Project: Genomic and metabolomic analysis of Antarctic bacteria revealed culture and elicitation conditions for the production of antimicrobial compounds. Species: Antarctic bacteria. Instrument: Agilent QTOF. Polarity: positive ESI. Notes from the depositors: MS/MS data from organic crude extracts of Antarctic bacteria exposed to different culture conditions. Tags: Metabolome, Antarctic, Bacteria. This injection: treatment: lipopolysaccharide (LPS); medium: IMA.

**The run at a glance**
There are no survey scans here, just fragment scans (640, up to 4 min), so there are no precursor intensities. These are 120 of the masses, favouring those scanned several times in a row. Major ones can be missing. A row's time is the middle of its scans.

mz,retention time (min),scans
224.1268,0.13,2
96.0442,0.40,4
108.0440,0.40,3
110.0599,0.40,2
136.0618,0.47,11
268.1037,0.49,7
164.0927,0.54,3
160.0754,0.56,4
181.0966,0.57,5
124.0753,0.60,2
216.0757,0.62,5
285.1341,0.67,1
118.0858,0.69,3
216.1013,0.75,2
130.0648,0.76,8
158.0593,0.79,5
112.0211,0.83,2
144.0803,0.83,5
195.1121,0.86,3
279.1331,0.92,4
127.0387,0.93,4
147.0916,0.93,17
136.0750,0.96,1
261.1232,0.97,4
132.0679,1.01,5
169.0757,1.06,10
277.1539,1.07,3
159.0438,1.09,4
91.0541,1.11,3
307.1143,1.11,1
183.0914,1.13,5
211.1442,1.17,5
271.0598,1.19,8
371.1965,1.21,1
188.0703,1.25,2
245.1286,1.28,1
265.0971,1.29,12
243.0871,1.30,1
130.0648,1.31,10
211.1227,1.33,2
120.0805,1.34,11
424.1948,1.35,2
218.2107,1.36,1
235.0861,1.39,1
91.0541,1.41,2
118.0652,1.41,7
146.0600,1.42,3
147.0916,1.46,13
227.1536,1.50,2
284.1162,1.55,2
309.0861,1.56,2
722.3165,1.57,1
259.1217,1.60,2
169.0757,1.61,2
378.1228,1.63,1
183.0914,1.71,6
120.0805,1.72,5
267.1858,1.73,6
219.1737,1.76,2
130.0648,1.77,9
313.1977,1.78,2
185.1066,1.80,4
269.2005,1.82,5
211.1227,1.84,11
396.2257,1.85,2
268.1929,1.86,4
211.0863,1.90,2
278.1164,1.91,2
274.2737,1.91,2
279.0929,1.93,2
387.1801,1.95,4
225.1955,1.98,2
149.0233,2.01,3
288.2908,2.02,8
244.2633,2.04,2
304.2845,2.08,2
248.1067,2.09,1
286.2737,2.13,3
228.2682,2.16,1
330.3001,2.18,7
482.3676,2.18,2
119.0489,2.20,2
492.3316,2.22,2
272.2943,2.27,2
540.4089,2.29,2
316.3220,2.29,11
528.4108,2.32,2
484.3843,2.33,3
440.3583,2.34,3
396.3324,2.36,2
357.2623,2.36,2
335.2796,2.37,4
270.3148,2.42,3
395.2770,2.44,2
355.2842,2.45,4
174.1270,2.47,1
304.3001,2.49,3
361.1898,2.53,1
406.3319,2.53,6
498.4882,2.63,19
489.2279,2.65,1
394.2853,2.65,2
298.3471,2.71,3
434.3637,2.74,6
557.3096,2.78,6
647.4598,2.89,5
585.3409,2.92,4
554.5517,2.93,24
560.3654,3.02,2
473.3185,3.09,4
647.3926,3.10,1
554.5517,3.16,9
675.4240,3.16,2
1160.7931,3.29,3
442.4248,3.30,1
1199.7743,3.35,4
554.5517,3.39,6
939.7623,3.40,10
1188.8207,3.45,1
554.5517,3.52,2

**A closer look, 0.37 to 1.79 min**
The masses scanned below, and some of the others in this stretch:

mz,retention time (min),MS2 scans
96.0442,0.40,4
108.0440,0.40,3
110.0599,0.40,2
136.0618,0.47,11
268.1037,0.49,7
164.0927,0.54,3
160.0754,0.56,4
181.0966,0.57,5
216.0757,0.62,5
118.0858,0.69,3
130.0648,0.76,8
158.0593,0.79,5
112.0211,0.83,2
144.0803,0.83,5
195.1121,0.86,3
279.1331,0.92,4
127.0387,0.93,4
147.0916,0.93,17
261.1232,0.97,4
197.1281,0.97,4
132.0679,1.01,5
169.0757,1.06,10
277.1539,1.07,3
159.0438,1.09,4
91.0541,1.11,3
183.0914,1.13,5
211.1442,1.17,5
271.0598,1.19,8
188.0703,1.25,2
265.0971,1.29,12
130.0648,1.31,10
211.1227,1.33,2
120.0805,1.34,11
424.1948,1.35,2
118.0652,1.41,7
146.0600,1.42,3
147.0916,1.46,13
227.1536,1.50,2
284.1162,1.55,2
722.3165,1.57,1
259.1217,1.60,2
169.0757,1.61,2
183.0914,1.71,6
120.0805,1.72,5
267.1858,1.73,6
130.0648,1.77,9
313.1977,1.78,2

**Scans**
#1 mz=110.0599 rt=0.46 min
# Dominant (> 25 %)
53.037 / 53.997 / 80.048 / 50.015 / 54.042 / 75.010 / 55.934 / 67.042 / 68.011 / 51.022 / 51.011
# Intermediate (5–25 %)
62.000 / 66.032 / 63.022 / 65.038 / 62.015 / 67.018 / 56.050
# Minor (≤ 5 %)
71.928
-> C6H8NO+; most likely C6H7NO as [M+H]+. No structure assigned. Confidence 0.99.
Peak formulas, by exact mass: 80.048: C5H6N+ loss of CH2O; 67.018: C4H3O+ loss of C2H5N; 66.032: C4H4N+ loss of C2H4O; 65.038: C5H5+ loss of CH3NO; 63.022: C5H3+ loss of CH5NO; 56.050: C3H6N+ loss of C3H2O; 53.997: C2NO+ loss of C4H8; 53.037: C4H5+ loss of C2H3NO; 51.022: C4H3+ loss of C2H5NO
Possible structures for C6H7NO [M+H]+ (probability): 6-Methyl-3-hydroxypyridine, Cc1ccc(O)cn1: 0.09; 6-methyl-2H-pyridin-5-one, CC1=NCC=CC1=O: 0.04; other: 0.87

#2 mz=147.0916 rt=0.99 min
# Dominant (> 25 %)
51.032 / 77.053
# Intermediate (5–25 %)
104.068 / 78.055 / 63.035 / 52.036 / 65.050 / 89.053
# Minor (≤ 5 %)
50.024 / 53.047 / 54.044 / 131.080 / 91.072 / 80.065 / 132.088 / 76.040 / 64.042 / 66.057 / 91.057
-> The ion is C9H11N2+. This scan alone may not settle the call. Some main peaks are unassigned, so the spectrum may be mixed.

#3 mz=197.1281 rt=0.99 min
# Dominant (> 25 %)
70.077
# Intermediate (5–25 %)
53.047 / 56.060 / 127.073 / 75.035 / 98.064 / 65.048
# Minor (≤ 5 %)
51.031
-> C10H17N2O2+; most likely C10H16N2O2 as [M+H]+. No structure assigned. This scan alone may not settle the call. Confidence 0.72.

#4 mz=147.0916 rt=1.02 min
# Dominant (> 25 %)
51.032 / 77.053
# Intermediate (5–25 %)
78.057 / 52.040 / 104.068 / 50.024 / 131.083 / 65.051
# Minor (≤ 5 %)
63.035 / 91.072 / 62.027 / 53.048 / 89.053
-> Ion formula probably C9H11N2+. This scan alone may not settle the call. Some main peaks are unassigned, so the spectrum may be mixed.

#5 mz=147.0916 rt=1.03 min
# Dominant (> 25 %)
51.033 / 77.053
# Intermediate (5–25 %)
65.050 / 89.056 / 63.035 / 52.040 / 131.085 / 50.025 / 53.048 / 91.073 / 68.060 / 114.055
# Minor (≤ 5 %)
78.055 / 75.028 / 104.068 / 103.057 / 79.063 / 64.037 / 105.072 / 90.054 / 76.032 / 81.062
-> Ion formula probably C9H11N2+. This scan alone may not settle the call. Some main peaks are unassigned, so the spectrum may be mixed.

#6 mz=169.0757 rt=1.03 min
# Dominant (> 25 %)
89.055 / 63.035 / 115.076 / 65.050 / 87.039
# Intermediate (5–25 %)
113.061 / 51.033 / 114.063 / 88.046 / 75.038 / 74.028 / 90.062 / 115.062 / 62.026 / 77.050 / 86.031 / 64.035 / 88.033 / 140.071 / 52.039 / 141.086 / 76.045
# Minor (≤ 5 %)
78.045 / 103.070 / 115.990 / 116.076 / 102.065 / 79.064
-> The ion is C11H9N2+. This scan alone may not settle the call. Some main peaks are unassigned, so the spectrum may be mixed.

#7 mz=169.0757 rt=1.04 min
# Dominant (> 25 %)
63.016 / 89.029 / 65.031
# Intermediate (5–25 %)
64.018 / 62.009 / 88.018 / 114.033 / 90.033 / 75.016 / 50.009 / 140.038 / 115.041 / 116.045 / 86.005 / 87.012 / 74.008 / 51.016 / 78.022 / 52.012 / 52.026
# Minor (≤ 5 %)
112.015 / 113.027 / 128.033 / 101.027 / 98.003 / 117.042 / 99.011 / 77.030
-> The ion is C11H9N2+. This scan alone may not settle the call. Some main peaks are unassigned, so the spectrum may be mixed.

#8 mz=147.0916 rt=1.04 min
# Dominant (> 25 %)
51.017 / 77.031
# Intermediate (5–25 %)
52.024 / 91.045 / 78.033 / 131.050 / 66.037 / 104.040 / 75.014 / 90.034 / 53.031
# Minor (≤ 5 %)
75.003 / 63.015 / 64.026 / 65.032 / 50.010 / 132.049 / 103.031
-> Ion formula probably C9H11N2+. Some main peaks are unassigned, so the spectrum may be mixed.

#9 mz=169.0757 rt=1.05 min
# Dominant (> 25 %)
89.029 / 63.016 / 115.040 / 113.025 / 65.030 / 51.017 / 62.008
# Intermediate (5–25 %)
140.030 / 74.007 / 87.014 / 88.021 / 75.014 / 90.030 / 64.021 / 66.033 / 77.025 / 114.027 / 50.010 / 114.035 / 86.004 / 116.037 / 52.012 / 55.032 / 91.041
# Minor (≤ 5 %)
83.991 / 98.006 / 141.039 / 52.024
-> The ion is C11H9N2+. This scan alone may not settle the call. Some main peaks are unassigned, so the spectrum may be mixed.

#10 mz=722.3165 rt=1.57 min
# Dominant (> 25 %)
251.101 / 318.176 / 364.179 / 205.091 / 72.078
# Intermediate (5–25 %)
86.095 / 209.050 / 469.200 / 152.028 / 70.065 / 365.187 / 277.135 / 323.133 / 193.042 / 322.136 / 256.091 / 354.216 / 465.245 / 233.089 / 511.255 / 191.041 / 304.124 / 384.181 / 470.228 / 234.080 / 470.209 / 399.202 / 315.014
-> Small ions: 86.095 C5H12N+, 70.065 C4H8N+. Often a marker: 86.095 (leucine or isoleucine immonium), 70.065 (proline immonium); isomers are possible. No formula scored well. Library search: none.

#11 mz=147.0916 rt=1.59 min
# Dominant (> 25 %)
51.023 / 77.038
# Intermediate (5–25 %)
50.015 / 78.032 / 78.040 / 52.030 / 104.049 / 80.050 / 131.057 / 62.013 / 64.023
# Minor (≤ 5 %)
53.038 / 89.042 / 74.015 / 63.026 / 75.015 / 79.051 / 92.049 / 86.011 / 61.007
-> [M+H]+ of C9H10N2, probably Dimethylbenzimidazole, Cc1cc2nc[nH]c2cc1C. Confidence 0.72.
Peak formulas, by exact mass: 104.049: C7H6N+ loss of C2H5N; 80.050: C5H6N+ loss of C4H5N; 78.032: C5H4N+ loss of C4H7N; 77.038: C6H5+ phenyl; 53.038: C4H5+ loss of C5H6N2; 51.023: C4H3+ loss of C5H8N2
Possible structures for C9H10N2 [M+H]+ (probability): Dimethylbenzimidazole, Cc1cc2nc[nH]c2cc1C: 0.72; other: 0.28

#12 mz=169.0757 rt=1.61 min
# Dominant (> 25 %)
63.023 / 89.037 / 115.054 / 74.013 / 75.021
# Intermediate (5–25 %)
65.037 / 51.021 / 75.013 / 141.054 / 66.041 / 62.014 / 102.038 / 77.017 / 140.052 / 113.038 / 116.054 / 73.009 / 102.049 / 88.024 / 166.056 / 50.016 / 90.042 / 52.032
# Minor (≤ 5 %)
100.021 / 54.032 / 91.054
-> [M+H]+ of C11H8N2; best candidate, uncertain: Norharman, c1ccc2c(c1)[nH]c1cnccc12. Confidence 0.51.
Peak formulas, by exact mass: 115.054: C9H7+ loss of C2H2N2; 113.038: C9H5+ loss of C2H4N2; 89.037: C7H5+ loss of C4H4N2; 65.037: C5H5+; 63.023: C5H3+; 51.021: C4H3+
Possible structures for C11H8N2 [M+H]+ (probability): Norharman, c1ccc2c(c1)[nH]c1cnccc12: 0.51; C1=Cc2c[nH]c3cccc(c23)C=N1: 0.04; other: 0.45

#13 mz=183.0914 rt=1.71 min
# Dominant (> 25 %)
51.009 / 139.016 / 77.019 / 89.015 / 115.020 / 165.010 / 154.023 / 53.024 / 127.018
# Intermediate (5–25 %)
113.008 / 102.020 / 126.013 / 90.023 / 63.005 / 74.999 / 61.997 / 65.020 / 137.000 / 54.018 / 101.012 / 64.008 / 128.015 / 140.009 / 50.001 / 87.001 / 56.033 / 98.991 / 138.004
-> The ion is C12H11N2+. This scan alone may not settle the call. Some main peaks are unassigned, so the spectrum may be mixed.

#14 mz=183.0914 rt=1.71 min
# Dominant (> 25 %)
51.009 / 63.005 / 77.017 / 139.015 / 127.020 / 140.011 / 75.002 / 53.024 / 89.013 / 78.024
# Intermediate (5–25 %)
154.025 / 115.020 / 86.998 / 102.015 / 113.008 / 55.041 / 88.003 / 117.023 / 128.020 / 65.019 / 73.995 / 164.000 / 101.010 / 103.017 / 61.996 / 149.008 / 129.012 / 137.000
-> The ion is C12H11N2+. This scan alone may not settle the call. Some main peaks are unassigned, so the spectrum may be mixed.

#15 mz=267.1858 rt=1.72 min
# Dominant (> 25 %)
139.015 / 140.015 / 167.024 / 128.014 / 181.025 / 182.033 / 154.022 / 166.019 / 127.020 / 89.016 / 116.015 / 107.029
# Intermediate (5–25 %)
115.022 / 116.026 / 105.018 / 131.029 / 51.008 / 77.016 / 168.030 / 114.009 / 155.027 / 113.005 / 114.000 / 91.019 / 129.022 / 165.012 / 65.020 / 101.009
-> Ion formula probably C18H23N2+. This scan alone may not settle the call. Some main peaks are unassigned, so the spectrum may be mixed.

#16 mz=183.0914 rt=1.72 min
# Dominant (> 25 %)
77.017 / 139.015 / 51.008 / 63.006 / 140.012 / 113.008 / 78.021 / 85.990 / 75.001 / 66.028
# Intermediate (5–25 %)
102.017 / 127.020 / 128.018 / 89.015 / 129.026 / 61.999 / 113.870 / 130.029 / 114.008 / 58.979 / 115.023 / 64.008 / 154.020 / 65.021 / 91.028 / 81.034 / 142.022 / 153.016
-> The ion is C12H11N2+. This scan alone may not settle the call. Some main peaks are unassigned, so the spectrum may be mixed.

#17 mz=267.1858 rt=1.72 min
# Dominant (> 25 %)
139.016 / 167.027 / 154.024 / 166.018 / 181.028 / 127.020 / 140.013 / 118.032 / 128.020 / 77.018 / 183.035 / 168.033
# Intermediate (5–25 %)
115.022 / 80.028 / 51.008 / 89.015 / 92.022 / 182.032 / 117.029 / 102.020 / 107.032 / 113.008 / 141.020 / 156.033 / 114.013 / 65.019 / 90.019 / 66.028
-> Ion formula probably C18H23N2+. This scan alone may not settle the call. Some main peaks are unassigned, so the spectrum may be mixed.

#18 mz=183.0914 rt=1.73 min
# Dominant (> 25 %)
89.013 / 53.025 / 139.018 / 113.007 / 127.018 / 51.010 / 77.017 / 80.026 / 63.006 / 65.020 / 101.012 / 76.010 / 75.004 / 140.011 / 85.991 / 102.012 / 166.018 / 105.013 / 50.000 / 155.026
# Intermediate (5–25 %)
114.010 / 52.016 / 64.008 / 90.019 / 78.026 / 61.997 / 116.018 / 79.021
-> The ion is C12H11N2+. This scan alone may not settle the call. Some main peaks are unassigned, so the spectrum may be mixed.

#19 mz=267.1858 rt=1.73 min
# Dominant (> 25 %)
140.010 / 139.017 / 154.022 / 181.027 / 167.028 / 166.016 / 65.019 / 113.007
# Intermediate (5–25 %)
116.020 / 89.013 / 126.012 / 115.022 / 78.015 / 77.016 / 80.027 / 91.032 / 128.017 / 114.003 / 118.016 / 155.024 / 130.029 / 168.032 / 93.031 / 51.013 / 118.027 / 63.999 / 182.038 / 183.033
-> Ion formula probably C18H23N2+. This scan alone may not settle the call. Some main peaks are unassigned, so the spectrum may be mixed.

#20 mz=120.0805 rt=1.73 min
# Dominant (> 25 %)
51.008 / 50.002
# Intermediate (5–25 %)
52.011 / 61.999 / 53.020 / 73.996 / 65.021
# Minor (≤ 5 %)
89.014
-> The ion is C8H10N+. This scan alone may not settle the call. Some main peaks are unassigned, so the spectrum may be mixed.

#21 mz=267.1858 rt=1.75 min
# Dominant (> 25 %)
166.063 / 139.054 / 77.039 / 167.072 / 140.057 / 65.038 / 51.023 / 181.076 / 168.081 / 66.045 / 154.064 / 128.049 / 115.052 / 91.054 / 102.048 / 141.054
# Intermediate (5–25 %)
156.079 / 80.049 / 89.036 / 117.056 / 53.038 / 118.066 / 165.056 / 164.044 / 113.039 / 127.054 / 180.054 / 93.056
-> The ion is C18H23N2+. This scan alone may not settle the call. Confidence 0.95.
Peak formulas, by exact mass: 181.076: C12H9N2+ loss of C6H14; 168.081: C12H10N+ loss of C6H13N; 166.063: C12H8N+; 154.064: C11H8N+; 139.054: C11H7+; 128.049: C9H6N+; 127.054: C10H7+; 118.066: C8H8N+; 113.039: C9H5+; 91.054: C7H7+; 80.049: C5H6N+; 77.039: C6H5+; 65.038: C5H5+; 53.038: C4H5+; 51.023: C4H3+

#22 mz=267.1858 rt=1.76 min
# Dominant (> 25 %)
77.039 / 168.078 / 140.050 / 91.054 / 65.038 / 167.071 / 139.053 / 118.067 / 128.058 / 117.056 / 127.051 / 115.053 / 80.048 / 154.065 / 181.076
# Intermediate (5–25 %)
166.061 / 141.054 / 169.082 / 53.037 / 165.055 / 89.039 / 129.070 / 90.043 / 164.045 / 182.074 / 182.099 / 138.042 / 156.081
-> The ion is C18H23N2+. This scan alone may not settle the call. Confidence 0.97.
Peak formulas, by exact mass: 181.076: C12H9N2+ loss of C6H14; 156.081: C11H10N+; 154.065: C11H8N+; 140.050: C10H6N+; 139.053: C11H7+; 129.070: C10H9+; 115.053: C9H7+; 91.054: C7H7+; 89.039: C7H5+; 80.048: C5H6N+; 77.039: C6H5+; 65.038: C5H5+; 53.037: C4H5+

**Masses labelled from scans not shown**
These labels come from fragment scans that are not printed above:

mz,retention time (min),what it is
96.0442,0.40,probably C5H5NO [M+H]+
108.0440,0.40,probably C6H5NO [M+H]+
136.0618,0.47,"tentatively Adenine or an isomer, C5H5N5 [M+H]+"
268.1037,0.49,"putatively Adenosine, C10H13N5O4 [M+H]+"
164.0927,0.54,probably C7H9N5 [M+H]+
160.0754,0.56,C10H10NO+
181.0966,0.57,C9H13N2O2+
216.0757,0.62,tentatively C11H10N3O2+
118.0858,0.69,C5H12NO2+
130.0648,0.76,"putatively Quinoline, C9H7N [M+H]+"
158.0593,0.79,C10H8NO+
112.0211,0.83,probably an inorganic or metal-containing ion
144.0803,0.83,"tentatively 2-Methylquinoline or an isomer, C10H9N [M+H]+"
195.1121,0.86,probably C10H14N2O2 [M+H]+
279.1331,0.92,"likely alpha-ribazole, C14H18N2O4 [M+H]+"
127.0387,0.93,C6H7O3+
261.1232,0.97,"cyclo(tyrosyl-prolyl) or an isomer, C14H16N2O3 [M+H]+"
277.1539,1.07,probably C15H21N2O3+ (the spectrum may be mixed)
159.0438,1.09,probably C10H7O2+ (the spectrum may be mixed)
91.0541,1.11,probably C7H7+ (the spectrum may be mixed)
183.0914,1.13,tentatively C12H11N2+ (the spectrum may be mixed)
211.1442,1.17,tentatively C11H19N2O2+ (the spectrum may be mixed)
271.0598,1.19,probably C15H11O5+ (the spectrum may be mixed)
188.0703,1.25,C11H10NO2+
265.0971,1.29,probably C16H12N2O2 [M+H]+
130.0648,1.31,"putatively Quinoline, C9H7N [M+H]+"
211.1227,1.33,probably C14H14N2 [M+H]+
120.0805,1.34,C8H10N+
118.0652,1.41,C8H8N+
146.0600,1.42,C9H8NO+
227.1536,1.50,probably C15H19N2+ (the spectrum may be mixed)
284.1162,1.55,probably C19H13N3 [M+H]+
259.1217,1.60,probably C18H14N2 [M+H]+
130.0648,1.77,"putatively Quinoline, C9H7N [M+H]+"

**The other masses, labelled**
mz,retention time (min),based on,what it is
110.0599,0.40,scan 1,probably C6H7NO [M+H]+
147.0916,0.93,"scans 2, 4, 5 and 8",probably C9H11N2+ (the spectrum may be mixed)
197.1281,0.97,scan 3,probably C10H16N2O2 [M+H]+
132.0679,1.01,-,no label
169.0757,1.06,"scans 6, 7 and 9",probably C11H9N2+ (the spectrum may be mixed)
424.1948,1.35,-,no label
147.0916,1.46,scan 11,"likely Dimethylbenzimidazole, C9H10N2 [M+H]+"
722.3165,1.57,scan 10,no label
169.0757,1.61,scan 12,"tentatively Norharman, C11H8N2 [M+H]+"
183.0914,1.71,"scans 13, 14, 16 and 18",probably C12H11N2+ (the spectrum may be mixed)
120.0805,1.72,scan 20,probably C8H10N+ (the spectrum may be mixed)
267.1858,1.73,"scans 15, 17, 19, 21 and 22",tentatively C18H23N2+ (the spectrum may be mixed)
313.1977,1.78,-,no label